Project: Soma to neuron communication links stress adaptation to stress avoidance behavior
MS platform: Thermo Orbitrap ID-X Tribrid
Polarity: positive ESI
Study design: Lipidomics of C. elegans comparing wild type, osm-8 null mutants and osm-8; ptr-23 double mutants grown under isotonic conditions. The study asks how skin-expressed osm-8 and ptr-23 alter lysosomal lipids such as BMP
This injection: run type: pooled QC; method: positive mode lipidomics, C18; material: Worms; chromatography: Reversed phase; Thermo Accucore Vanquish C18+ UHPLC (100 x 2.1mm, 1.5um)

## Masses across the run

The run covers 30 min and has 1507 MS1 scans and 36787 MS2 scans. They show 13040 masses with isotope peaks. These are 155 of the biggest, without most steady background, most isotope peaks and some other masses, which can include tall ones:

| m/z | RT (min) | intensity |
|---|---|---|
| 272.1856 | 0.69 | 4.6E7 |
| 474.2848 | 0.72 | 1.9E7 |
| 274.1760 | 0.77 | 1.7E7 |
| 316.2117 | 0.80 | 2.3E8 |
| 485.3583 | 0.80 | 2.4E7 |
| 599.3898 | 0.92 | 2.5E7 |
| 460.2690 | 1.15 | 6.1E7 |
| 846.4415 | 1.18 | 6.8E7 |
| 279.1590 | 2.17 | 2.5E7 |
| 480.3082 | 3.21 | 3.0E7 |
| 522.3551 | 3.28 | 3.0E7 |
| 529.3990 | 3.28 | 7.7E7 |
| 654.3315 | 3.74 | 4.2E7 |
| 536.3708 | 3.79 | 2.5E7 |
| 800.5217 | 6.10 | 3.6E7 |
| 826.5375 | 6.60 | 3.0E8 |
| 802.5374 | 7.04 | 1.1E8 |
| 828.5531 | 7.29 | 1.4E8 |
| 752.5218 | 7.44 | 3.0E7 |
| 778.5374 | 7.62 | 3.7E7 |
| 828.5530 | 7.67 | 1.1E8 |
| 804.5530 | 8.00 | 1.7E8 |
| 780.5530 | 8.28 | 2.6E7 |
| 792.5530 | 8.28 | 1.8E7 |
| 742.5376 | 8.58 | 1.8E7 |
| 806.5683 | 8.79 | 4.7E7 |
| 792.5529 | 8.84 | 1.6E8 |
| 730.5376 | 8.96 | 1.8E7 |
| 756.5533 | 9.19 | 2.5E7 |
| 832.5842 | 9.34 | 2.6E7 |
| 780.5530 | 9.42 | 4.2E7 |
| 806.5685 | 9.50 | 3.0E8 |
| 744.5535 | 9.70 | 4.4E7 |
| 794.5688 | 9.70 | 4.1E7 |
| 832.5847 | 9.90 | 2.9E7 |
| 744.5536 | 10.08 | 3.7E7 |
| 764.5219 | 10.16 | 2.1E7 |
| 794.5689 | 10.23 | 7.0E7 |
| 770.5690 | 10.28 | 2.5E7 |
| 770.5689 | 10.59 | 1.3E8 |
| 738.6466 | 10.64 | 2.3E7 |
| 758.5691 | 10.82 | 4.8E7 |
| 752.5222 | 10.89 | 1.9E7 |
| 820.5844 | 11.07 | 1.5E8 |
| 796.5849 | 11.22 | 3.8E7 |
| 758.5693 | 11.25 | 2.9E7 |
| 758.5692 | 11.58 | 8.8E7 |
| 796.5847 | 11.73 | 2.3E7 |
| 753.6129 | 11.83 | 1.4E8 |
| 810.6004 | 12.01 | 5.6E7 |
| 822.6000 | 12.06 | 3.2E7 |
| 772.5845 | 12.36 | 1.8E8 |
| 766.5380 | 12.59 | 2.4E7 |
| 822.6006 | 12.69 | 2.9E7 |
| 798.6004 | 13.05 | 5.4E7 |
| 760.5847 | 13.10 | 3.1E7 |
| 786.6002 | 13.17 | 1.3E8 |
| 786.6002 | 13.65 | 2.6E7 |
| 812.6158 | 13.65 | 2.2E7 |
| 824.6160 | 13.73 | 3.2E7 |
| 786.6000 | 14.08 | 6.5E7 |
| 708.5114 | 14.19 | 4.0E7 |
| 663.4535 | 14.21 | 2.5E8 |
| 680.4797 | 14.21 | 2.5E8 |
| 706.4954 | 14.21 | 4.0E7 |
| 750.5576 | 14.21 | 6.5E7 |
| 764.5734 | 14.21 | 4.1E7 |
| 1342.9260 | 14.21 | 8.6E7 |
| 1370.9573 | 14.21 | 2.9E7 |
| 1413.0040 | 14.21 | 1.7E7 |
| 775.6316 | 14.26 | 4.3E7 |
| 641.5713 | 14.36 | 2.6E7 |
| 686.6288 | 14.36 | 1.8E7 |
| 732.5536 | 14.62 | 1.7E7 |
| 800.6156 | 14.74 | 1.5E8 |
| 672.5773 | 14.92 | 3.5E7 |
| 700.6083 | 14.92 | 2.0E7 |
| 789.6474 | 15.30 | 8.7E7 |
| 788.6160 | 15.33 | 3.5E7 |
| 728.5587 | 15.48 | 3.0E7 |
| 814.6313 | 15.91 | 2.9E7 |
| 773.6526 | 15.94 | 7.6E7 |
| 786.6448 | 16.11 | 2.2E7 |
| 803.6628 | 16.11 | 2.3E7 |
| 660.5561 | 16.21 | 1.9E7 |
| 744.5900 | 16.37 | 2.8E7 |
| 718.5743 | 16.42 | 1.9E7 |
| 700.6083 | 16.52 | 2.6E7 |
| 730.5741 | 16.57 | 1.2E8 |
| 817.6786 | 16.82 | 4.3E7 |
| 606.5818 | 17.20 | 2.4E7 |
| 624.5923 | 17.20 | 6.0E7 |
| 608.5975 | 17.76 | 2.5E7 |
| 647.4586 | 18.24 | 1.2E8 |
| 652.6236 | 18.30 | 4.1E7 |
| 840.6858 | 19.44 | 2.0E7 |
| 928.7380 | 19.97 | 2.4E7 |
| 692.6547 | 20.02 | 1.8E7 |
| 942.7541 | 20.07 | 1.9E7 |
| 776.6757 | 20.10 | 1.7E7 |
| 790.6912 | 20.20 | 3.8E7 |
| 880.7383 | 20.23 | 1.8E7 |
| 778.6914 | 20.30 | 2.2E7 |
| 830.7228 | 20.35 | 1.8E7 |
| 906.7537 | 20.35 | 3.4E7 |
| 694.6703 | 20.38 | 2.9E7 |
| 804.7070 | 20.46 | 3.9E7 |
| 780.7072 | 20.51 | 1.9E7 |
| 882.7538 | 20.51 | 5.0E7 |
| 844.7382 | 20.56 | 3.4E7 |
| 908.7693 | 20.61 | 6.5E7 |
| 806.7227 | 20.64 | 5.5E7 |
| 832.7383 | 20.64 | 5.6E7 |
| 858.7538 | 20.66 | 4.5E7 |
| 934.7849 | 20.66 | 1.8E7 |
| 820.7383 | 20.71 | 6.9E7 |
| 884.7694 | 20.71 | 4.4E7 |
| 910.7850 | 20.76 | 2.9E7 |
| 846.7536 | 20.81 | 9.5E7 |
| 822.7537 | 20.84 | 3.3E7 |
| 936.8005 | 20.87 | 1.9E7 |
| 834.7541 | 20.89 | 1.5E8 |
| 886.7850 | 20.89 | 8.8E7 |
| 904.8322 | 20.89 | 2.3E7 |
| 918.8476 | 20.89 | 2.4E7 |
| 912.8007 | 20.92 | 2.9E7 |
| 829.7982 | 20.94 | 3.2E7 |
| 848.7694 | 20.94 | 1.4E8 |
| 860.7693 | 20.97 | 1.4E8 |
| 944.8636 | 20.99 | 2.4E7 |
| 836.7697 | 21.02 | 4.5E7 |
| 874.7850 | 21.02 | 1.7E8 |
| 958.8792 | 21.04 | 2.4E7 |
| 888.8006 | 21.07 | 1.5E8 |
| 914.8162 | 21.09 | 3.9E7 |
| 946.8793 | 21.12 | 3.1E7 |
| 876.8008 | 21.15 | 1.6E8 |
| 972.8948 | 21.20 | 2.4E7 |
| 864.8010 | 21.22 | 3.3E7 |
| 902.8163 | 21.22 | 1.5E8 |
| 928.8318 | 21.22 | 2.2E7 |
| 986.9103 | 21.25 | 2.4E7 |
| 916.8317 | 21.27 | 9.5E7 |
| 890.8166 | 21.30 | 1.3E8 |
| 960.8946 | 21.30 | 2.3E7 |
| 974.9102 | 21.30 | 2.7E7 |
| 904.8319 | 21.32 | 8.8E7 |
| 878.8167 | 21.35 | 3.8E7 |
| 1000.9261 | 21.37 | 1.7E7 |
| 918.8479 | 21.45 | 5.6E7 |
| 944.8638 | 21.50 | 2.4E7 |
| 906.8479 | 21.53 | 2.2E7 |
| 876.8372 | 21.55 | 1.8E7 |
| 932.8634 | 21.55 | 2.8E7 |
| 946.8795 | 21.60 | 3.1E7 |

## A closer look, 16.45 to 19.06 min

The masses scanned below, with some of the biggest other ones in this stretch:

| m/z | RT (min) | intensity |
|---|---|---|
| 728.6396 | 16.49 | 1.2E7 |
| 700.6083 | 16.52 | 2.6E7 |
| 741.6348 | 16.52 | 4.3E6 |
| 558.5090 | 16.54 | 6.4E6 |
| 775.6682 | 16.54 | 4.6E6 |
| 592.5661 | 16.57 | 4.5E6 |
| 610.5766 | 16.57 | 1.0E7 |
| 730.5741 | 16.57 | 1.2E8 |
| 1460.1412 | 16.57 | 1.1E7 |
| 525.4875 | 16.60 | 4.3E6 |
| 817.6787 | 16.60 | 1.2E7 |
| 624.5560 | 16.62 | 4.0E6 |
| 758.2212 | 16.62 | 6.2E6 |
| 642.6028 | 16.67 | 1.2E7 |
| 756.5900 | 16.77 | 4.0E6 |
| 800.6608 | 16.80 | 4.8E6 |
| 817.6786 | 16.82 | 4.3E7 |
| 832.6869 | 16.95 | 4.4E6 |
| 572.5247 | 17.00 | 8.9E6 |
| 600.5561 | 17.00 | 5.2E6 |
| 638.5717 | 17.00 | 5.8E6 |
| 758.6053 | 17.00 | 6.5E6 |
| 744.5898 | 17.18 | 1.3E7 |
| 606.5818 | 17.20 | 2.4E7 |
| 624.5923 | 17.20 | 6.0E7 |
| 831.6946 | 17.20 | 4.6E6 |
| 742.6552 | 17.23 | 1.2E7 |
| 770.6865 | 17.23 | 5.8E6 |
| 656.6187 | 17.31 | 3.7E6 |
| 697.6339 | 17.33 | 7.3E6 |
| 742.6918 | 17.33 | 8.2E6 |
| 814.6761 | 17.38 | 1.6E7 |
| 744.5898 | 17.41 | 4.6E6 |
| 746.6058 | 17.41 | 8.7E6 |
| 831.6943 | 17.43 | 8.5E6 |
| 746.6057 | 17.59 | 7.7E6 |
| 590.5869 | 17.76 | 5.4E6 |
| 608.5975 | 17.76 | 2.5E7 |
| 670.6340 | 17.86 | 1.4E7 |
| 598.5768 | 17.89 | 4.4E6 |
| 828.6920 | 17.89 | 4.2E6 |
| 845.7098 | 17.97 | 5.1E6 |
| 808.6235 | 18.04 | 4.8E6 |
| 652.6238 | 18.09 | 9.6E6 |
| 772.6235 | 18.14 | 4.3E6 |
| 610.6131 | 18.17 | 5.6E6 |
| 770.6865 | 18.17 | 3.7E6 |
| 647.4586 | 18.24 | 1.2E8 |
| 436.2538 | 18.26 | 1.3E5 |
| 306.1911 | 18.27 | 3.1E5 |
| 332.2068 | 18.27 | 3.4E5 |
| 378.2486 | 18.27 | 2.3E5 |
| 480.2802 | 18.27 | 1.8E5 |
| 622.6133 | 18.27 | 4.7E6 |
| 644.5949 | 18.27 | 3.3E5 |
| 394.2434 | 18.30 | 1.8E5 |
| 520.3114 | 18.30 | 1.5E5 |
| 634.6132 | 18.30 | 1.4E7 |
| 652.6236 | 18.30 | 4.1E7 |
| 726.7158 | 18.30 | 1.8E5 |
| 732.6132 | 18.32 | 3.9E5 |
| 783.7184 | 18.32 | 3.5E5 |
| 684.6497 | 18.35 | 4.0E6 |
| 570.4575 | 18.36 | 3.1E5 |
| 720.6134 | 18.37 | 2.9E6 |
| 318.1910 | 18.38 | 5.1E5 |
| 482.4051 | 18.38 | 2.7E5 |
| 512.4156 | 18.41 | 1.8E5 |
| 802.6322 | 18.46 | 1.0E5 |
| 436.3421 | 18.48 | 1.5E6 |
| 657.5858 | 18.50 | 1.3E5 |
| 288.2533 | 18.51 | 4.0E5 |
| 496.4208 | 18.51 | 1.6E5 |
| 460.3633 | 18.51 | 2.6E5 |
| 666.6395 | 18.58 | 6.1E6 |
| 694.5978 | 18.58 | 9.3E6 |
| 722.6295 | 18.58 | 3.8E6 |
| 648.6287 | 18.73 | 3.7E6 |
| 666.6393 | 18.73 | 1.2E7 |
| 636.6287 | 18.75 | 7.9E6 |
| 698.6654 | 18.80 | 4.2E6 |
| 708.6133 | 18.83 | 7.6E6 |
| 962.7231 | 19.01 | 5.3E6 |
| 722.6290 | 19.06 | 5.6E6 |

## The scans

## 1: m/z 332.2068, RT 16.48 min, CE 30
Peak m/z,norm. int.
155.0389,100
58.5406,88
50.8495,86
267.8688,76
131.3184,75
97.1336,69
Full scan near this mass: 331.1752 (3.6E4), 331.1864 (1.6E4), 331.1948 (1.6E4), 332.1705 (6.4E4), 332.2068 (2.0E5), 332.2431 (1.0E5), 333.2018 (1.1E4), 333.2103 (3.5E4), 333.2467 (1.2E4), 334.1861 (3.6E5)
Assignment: Tentative composition C16H30NO6+. A better scan would help confirm this. Much of the strong signal is not assigned to this ion.

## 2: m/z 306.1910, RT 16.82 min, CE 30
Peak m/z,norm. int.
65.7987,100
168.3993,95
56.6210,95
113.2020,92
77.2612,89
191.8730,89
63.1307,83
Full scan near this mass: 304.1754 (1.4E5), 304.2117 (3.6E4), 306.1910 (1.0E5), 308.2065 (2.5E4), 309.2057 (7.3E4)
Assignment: Tentative composition C14H28NO6+. Another ion of the same compound would help confirm this. Much of the strong signal is not assigned to this ion.

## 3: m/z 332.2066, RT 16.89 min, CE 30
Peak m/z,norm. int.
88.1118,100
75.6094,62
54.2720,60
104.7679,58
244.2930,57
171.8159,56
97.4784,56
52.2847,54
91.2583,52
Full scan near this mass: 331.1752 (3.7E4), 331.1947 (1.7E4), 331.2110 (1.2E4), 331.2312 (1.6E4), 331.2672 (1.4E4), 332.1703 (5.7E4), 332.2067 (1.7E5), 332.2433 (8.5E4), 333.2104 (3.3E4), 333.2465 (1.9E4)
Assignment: Tentative composition C16H30NO6+. A better scan would help confirm this. Much of the strong signal is not assigned to this ion.

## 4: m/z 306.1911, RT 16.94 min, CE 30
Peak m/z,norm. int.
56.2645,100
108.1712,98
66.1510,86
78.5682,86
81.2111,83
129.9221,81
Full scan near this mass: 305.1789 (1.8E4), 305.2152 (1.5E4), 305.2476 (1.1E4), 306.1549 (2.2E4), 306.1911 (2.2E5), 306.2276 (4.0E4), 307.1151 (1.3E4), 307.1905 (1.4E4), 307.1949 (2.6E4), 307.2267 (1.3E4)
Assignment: Tentative composition C14H28NO6+. Another ion of the same compound would help confirm this. Much of the strong signal is not assigned to this ion.

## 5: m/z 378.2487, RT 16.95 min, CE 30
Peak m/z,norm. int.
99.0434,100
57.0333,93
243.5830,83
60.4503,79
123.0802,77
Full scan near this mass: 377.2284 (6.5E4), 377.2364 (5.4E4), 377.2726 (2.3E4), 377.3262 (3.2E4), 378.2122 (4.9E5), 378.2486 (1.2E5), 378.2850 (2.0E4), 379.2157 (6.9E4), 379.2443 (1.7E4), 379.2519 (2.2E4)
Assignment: Tentative composition C18H36NO7+. The spectrum may be mixed.
Peak formulas, by exact mass:
  57.0333 C3H5O+
  99.0434 C5H7O2+
  123.0802 C8H11O+

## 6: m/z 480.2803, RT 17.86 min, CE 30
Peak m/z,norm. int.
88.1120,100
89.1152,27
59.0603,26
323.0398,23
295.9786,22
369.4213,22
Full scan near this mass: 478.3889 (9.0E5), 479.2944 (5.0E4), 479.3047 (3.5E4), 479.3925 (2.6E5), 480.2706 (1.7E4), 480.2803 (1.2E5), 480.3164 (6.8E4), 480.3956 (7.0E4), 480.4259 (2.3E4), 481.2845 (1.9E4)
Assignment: Small ions: 88.1120 C5H14N+, 59.0603 C2H7N2+. The spectrum may be mixed.

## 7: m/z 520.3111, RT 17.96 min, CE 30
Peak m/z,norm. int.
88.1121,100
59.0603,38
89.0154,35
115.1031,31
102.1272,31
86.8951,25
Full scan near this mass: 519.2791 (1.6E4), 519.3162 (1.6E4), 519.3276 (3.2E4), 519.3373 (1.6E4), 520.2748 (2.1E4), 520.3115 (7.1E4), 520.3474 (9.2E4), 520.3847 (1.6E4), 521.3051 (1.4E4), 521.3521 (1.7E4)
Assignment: Small ions: 102.1272 C6H16N+, 88.1121 C5H14N+, 59.0603 C2H7N2+. The spectrum may be mixed.

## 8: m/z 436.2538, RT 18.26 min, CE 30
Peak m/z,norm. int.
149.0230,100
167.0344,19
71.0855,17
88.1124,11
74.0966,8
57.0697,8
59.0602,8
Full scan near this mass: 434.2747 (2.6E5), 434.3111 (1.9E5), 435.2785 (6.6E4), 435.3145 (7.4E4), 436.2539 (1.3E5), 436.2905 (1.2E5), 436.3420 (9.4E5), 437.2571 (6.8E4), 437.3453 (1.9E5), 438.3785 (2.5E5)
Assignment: Small ions: 74.0966 C4H12N+, 71.0855 C5H11+, 59.0602 C2H7N2+, 57.0697 C4H9+. The spectrum may be mixed.

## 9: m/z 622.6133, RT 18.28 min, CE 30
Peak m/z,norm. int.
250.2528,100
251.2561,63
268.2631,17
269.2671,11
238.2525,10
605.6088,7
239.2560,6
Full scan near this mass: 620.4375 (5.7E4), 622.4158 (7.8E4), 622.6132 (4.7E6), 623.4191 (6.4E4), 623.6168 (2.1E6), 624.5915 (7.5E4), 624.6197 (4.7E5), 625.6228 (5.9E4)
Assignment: Ion C40H80NO3+, likely [M+H]+ of C40H79NO3; structure open. Class: Sphingolipids.
Peak formulas, by exact mass:
  238.2525 C16H32N+
  250.2528 C17H32N+
  268.2631 C17H34NO+

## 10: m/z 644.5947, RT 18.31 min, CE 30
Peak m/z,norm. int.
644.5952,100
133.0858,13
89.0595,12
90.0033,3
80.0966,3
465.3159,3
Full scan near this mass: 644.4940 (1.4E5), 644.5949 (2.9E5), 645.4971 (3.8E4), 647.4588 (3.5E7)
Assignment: Appears at about the same time as scan 9, and the two masses fit one molecule, C40H79NO3, as [M+H]+ there and [M+Na]+ here. Tentatively the lipid Cer 40:1;O2 (C40H79NO3, [M+Na]+). A better scan would help confirm this.

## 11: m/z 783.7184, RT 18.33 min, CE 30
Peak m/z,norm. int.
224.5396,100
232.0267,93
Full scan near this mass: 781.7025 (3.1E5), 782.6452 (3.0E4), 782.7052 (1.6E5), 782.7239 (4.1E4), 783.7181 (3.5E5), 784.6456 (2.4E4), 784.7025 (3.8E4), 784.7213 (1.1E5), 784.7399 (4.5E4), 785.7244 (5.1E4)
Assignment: Tentative composition C47H95N2O6+. Another ion of the same compound would help confirm this. Much of the strong signal is not assigned to this ion.

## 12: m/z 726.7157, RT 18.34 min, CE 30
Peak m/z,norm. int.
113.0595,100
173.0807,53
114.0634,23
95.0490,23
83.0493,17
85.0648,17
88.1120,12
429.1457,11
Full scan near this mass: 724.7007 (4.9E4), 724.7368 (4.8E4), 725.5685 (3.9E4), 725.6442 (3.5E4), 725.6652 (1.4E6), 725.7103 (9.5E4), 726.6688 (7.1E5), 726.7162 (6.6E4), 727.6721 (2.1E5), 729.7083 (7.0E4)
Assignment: Small ions: 173.0807 C8H13O4+, 113.0595 C6H9O2+, 95.0490 C6H7O+, 88.1120 C5H14N+, 85.0648 C5H9O+, 83.0493 C5H7O+. The spectrum may be mixed.

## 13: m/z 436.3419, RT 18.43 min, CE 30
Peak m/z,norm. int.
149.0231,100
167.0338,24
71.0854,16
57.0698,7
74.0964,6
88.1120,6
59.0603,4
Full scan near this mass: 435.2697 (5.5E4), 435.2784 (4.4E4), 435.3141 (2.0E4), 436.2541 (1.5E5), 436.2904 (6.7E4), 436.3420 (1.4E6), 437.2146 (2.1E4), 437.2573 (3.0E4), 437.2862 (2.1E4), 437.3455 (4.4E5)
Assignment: Ion C26H46NO4+, likely [M+NH4]+ of C26H42O4; structure open. Class: Benzene and substituted derivatives.
Peak formulas, by exact mass:
  57.0698 C4H9+
  71.0854 C5H11+
  149.0231 C8H5O3+
  167.0338 C8H7O4+

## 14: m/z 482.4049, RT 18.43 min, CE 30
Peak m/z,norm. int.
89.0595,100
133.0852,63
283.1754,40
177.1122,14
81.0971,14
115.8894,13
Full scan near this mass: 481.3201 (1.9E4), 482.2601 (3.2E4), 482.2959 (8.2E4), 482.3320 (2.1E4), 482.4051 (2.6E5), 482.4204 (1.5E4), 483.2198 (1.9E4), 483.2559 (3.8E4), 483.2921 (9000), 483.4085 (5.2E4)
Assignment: Ion C25H56NO7+, likely [M+NH4]+ of C25H52O7; structure open. Class: Organooxygen compounds.
Structure candidates for C25H52O7 [M+NH4]+, most likely first:
  CCCCCCCCCCCCCOCCOCCOCCOCCOCCOCCO: 0.28
  CCCCCCCCCCCC(C)OCCOCCOCCOCCOCCOCCO (in silico): 0.06
  none of these: 0.66
Peak formulas, by exact mass:
  283.1754 C12H27O7+

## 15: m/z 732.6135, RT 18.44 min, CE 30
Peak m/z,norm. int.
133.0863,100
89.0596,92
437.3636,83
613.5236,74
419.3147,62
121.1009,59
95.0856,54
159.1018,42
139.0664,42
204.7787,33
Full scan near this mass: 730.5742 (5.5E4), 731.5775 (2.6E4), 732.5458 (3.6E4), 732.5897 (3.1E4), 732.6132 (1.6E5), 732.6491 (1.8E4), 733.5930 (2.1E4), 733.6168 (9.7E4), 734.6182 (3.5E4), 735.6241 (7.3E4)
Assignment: Ion C45H82NO6+, likely [M+NH4]+ of C45H78O6; structure open. Class: Glycerolipids.
Peak formulas, by exact mass:
  95.0856 C7H11+
  121.1009 C9H13+
  159.1018 C8H15O3+
  419.3147 C26H43O4+

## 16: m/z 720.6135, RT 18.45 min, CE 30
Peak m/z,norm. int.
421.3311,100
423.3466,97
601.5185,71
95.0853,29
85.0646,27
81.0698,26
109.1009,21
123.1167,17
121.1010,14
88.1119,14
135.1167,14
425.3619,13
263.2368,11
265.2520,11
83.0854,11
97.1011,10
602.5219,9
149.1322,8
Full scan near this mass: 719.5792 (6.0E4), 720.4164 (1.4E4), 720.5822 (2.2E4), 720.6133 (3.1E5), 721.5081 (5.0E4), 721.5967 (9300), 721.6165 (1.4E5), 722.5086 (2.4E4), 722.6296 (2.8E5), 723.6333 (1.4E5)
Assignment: Ion formula C44H82NO6+; adduct and structure open. Class: Glycerolipids.
Peak formulas, by exact mass:
  81.0698 C6H9+
  83.0854 C6H11+
  85.0646 C5H9O+
  95.0853 C7H11+
  97.1011 C7H13+
  109.1009 C8H13+
  121.1010 C9H13+
  123.1167 C9H15+
  135.1167 C10H15+
  149.1322 C11H17+
  263.2368 C18H31O+
  265.2520 C18H33O+
  421.3311 C26H45O4+
  423.3466 C26H47O4+
  425.3619 C26H49O4+
  601.5185 C39H69O4+

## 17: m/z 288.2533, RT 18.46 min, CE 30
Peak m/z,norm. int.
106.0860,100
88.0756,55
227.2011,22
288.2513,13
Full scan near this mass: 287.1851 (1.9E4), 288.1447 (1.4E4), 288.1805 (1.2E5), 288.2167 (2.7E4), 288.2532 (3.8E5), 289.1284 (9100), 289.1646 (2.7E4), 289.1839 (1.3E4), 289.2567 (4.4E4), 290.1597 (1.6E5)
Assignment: [M+H]+ of C16H33NO3: Lauryl diethanolamide, CCCCCCCCCCCC(=O)N(CCO)CCO, or an isomer much like it. Class: Fatty Acyls.
Structure candidates for C16H33NO3 [M+H]+, most likely first:
  Lauryl diethanolamide, CCCCCCCCCCCC(=O)N(CCO)CCO: 0.16
  none of these: 0.84
Peak formulas, by exact mass:
  88.0756 C4H10NO+
  106.0860 C4H12NO2+
  227.2011 C14H27O2+ (loss of C2H7NO)
  288.2513 C16H34NO3+ (precursor)

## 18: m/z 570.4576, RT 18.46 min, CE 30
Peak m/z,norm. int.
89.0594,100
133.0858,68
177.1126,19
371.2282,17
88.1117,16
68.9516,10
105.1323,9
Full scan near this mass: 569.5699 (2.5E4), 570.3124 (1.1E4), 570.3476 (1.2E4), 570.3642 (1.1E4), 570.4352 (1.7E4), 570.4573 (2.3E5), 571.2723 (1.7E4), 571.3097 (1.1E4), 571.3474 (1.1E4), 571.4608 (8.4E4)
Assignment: Ion C29H64NO9+, likely [M+NH4]+ of C29H60O9; structure open. Class: Organooxygen compounds.
Structure candidates for C29H60O9 [M+NH4]+, most likely first:
  CCCCCCCCCCCC(C)OCCOCCOCCOCCOCCOCCOCCOCCO: 0.26
  CCCCCCCCCCCCCOCCOCCOCCOCCOCCOCCOCCOCCO: 0.14
  CCCCCCCCCCC(CC)OCCOCCOCCOCCOCCOCCOCCOCCO (in silico): 0.04
  CCCCCCC(CCCCCC)OCCOCCOCCOCCOCCOCCOCCOCCO (in silico): 0.03
  none of these: 0.53
Peak formulas, by exact mass:
  89.0594 C4H9O2+
  133.0858 C6H13O3+
  177.1126 C8H17O4+

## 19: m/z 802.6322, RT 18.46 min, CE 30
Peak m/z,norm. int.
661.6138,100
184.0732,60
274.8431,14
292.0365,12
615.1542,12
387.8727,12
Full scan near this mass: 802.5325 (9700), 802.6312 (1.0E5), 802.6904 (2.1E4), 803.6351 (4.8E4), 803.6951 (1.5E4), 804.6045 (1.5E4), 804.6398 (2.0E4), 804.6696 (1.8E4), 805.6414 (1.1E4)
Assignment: Ion formula C45H89NO8P+; adduct and structure open. Class: Glycerophospholipids.
Peak formulas, by exact mass:
  184.0732 C5H15NO4P+

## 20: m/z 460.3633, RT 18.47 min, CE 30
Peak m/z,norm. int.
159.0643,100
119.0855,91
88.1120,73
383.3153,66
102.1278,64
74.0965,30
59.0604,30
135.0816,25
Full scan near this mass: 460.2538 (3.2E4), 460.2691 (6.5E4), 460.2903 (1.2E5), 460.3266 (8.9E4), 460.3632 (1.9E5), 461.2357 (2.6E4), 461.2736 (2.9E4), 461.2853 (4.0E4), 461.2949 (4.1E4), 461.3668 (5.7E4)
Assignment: Ion formula C25H50NO6+; adduct and structure open.
Peak formulas, by exact mass:
  119.0855 C9H11+
  159.0643 C7H11O4+
  383.3153 C23H43O4+ (loss of C2H7NO2)

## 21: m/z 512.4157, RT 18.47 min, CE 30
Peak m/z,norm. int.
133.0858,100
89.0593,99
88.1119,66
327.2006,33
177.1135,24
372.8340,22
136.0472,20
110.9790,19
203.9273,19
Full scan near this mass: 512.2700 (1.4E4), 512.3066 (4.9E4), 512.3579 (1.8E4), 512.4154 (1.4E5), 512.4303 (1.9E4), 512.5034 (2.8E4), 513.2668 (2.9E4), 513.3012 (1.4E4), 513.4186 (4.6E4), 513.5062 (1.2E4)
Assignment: Ion formula C26H58NO8+; adduct and structure open. Class: Organooxygen compounds.
Peak formulas, by exact mass:
  89.0593 C4H9O2+
  133.0858 C6H13O3+
  177.1135 C11H15NO+•
  327.2006 C14H31O8+

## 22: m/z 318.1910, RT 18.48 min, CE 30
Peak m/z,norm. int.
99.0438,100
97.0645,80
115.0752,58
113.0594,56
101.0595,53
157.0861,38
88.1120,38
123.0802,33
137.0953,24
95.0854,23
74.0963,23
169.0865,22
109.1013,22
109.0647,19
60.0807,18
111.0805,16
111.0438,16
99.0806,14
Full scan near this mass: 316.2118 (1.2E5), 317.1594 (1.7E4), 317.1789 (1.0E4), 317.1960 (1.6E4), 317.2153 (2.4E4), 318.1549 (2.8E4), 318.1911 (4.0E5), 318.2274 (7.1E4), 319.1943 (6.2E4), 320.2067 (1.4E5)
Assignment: Ion formula C15H28NO6+; adduct and structure open.
Peak formulas, by exact mass:
  95.0854 C7H11+
  97.0645 C6H9O+
  99.0438 C5H7O2+
  99.0806 C6H11O+
  101.0595 C5H9O2+
  109.0647 C7H9O+
  109.1013 C8H13+
  111.0438 C6H7O2+
  111.0805 C7H11O+
  113.0594 C6H9O2+
  115.0752 C6H11O2+
  123.0802 C8H11O+
  137.0953 C9H13O+
  157.0861 C8H13O3+
  169.0865 C9H13O3+

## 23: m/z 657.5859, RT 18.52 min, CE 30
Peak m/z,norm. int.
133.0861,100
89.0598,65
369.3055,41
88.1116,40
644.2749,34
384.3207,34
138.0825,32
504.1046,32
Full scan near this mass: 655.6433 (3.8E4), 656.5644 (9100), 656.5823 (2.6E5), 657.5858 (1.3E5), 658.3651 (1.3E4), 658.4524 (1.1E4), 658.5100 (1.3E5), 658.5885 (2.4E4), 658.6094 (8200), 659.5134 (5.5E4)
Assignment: Ion formula C39H78NO6+; adduct and structure open. Class: Glycerolipids. The selected precursor is its M+1 isotope peak.

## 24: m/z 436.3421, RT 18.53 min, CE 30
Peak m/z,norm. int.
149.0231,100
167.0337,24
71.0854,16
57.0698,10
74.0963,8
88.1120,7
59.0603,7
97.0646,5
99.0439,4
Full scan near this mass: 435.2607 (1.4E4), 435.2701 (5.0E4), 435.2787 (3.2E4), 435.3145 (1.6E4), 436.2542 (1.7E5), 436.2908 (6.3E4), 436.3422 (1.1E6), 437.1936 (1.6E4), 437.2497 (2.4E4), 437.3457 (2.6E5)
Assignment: Ion C26H46NO4+, likely [M+NH4]+ of C26H42O4; structure open. Class: Benzene and substituted derivatives.
Peak formulas, by exact mass:
  57.0698 C4H9+
  71.0854 C5H11+
  97.0646 C6H9O+
  99.0439 C5H7O2+
  149.0231 C8H5O3+
  167.0337 C8H7O4+

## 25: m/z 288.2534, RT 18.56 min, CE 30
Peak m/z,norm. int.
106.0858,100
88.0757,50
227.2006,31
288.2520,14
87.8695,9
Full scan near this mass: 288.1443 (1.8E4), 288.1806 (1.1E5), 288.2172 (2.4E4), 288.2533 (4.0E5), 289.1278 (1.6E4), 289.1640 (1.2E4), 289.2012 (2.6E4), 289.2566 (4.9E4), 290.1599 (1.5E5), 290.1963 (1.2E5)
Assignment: [M+H]+ of C16H33NO3: Lauryl diethanolamide, CCCCCCCCCCCC(=O)N(CCO)CCO, or an isomer much like it. Class: Fatty Acyls.
Structure candidates for C16H33NO3 [M+H]+, most likely first:
  Lauryl diethanolamide, CCCCCCCCCCCC(=O)N(CCO)CCO: 0.16
  none of these: 0.84
Peak formulas, by exact mass:
  88.0757 C4H10NO+
  106.0858 C4H12NO2+
  227.2006 C14H27O2+ (loss of C2H7NO)
  288.2520 C16H34NO3+ (precursor)

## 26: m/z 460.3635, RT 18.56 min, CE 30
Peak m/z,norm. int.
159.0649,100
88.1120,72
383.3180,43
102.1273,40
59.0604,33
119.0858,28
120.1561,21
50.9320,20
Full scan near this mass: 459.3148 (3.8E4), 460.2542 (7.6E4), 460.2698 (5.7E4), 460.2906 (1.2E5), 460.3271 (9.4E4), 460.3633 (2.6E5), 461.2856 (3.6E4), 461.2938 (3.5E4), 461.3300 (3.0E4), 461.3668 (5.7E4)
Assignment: Ion formula C25H50NO6+; adduct and structure open.
Peak formulas, by exact mass:
  119.0858 C9H11+
  159.0649 C7H11O4+

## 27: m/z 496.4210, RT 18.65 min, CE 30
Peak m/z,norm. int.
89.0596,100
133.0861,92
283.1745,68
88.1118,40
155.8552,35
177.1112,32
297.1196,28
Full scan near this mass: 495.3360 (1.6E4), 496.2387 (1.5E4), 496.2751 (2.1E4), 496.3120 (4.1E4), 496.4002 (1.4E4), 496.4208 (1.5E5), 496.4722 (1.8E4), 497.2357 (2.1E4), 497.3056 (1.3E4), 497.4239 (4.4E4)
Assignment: Ion formula C26H58NO7+; adduct and structure open.
Peak formulas, by exact mass:
  283.1745 C12H27O7+

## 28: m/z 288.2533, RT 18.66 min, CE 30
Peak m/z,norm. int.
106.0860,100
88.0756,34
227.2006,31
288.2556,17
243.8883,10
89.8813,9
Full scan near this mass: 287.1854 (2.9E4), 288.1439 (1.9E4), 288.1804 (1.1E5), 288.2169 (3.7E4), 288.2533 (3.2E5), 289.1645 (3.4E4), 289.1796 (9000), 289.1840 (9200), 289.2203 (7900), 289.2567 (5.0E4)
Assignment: [M+H]+ of C16H33NO3: Lauryl diethanolamide, CCCCCCCCCCCC(=O)N(CCO)CCO, or an isomer much like it. Class: Fatty Acyls.
Structure candidates for C16H33NO3 [M+H]+, most likely first:
  Lauryl diethanolamide, CCCCCCCCCCCC(=O)N(CCO)CCO: 0.16
  none of these: 0.84
Peak formulas, by exact mass:
  88.0756 C4H10NO+
  106.0860 C4H12NO2+
  227.2006 C14H27O2+ (loss of C2H7NO)
  288.2556 C16H34NO3+ (precursor)

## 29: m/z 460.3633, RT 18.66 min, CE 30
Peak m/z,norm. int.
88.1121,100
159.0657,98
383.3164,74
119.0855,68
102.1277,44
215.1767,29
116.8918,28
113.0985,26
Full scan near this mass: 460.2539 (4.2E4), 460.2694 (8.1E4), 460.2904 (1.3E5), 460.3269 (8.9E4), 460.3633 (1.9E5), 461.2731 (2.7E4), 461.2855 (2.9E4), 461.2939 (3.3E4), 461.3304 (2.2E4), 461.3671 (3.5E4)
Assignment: Ion formula C25H50NO6+; adduct and structure open.
Peak formulas, by exact mass:
  119.0855 C9H11+
  159.0657 C7H11O4+

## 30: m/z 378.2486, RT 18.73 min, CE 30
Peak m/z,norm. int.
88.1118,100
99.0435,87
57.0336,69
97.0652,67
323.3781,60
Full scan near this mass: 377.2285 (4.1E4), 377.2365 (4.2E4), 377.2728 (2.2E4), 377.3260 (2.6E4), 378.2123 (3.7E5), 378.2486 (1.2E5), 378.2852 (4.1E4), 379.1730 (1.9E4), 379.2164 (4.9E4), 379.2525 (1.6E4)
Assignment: Ion formula C18H36NO7+; adduct and structure open.
Peak formulas, by exact mass:
  57.0336 C3H5O+
  88.1118 C5H14N+
  97.0652 C6H9O+
  99.0435 C5H7O2+

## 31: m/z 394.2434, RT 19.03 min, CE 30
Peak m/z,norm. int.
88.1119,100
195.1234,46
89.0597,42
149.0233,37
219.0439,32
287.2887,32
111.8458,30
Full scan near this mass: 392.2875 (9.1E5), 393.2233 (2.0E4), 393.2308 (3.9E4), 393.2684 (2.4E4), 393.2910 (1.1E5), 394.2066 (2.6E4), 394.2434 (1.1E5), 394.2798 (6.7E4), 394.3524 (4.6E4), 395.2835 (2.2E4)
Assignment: Tentative composition C18H36NO8+. A better scan would help confirm this. The spectrum may be mixed.
Peak formulas, by exact mass:
  88.1119 C5H14N+
  89.0597 C4H9O2+
  149.0233 C8H5O3+

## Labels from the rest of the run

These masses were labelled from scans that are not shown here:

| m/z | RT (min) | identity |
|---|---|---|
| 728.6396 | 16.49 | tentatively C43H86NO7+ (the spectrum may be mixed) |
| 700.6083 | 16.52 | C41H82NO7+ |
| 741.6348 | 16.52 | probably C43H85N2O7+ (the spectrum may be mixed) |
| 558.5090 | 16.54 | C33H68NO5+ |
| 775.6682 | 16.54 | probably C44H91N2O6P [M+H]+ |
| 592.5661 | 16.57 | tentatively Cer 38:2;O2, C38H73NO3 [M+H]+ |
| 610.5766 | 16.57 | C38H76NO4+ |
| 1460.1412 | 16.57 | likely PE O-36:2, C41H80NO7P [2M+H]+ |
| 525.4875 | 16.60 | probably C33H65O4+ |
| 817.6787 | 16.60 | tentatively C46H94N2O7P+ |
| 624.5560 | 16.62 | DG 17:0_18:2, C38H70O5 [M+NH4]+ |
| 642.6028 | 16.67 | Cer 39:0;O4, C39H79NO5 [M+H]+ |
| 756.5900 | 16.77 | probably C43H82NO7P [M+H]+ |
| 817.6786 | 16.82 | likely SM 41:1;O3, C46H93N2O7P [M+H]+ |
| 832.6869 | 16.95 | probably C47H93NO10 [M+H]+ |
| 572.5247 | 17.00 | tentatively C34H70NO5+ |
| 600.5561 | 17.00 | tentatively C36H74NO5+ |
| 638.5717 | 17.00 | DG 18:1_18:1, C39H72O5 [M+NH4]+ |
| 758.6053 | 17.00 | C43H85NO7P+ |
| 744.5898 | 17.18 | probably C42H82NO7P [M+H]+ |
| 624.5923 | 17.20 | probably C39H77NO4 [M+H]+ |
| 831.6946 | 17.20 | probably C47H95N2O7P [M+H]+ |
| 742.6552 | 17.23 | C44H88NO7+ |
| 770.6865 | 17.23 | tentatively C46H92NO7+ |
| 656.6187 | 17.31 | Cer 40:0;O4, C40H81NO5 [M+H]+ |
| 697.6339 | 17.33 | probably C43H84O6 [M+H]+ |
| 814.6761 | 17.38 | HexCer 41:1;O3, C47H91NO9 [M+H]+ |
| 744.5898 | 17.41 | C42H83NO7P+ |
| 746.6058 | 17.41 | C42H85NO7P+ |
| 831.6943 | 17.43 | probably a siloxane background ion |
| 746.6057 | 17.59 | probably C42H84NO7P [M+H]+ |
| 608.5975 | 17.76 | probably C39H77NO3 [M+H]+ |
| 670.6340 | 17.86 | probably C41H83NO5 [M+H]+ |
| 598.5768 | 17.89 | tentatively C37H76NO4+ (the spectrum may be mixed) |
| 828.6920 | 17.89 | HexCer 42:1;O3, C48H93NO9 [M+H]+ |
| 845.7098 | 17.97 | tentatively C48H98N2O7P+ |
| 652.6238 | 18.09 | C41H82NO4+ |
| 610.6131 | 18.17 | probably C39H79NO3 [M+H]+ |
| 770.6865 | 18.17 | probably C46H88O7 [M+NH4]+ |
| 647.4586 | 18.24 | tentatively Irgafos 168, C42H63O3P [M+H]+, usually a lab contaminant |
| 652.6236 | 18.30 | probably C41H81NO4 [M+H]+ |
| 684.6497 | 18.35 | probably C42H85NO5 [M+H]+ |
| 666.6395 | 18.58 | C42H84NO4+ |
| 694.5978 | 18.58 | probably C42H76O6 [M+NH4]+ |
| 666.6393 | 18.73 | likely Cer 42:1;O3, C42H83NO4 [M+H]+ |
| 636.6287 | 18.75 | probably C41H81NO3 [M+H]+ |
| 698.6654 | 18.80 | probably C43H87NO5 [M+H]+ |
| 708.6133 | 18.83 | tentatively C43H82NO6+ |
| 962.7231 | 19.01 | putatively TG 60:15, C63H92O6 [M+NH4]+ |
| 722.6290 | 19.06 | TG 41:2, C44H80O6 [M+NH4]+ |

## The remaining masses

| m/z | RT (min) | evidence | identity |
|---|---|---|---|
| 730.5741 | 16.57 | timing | probably [M+H]+ of the molecule that gives 1460.1412 (likely PE O-36:2) |
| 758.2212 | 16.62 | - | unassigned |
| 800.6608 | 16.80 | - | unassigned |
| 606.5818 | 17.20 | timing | probably [M+H-H2O]+ of the molecule that gives 624.5923 (C39H77NO4) |
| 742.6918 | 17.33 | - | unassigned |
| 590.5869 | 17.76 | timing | probably [M+H-H2O]+ of the molecule that gives 608.5975 (C39H77NO3) |
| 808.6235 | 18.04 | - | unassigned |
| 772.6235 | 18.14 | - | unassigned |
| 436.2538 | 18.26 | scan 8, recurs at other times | unassigned (perhaps background, or a peak's tail) |
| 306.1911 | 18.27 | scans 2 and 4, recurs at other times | tentatively C14H28NO6+ (the spectrum may be mixed) (perhaps background, or a peak's tail) |
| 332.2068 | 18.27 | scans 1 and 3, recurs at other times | tentatively C16H30NO6+ (the spectrum may be mixed) (perhaps background, or a peak's tail) |
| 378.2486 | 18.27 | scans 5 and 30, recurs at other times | tentatively C18H36NO7+ (the spectrum may be mixed) (perhaps background, or a peak's tail) |
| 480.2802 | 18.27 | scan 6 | unassigned |
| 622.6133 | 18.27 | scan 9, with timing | probably [M+H]+ of the molecule that gives 644.5949 (tentatively Cer 40:1;O2) |
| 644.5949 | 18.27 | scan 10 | tentatively Cer 40:1;O2, C40H79NO3 [M+Na]+ |
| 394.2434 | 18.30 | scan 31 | tentatively C18H36NO8+ (the spectrum may be mixed) |
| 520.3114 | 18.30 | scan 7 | unassigned |
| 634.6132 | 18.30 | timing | probably [M+H-H2O]+ of the molecule that gives 652.6236 (C41H81NO4) |
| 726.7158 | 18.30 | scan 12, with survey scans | probably an isotope peak of 725.7124 |
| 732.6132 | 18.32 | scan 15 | probably C45H78O6 [M+NH4]+ |
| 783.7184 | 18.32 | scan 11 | tentatively C47H95N2O6+ (the spectrum may be mixed) |
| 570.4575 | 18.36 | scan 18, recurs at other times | probably C29H60O9 [M+NH4]+ (perhaps background, or a peak's tail) |
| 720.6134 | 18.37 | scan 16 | C44H82NO6+ |
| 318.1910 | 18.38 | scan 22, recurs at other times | C15H28NO6+ (perhaps background, or a peak's tail) |
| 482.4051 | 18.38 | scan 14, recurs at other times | probably C25H52O7 [M+NH4]+ (perhaps background, or a peak's tail) |
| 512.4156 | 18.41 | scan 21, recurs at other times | C26H58NO8+ (perhaps background, or a peak's tail) |
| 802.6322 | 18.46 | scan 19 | C45H89NO8P+ |
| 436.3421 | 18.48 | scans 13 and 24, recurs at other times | probably C26H42O4 [M+NH4]+ (perhaps background, or a peak's tail) |
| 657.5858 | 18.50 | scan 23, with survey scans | probably an isotope peak of 656.5825 |
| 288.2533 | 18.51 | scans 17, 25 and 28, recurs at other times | Lauryl diethanolamide or an isomer, C16H33NO3 [M+H]+, usually a lab contaminant (perhaps background, or a peak's tail) |
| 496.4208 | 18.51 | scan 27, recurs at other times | C26H58NO7+ (perhaps background, or a peak's tail) |
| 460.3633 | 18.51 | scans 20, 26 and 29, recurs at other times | C25H50NO6+ (perhaps background, or a peak's tail) |
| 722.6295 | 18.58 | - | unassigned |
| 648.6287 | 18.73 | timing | probably [M+H-H2O]+ of the molecule that gives 666.6393 (likely Cer 42:1;O3) |

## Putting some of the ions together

- At 16.57 min, 2 masses probably come from one molecule, likely PE O-36:2 (C41H80NO7P): 1460.1412 [2M+H]+ and 730.5741 [M+H]+.
- At 17.20 min, 2 masses probably come from one molecule, C39H77NO4: 624.5923 [M+H]+ and 606.5818 [M+H-H2O]+.
- At 17.76 min, 2 masses probably come from one molecule, C39H77NO3: 608.5975 [M+H]+ and 590.5869 [M+H-H2O]+.
- At 18.27 min, 2 masses probably come from one molecule, tentatively Cer 40:1;O2 (C40H79NO3): 644.5949 [M+Na]+ and 622.6133 [M+H]+.
- At 18.30 min, 2 masses probably come from one molecule, C41H81NO4: 652.6236 [M+H]+ and 634.6132 [M+H-H2O]+.
- At 18.73 min, 2 masses probably come from one molecule, likely Cer 42:1;O3 (C42H83NO4): 666.6393 [M+H]+ and 648.6287 [M+H-H2O]+.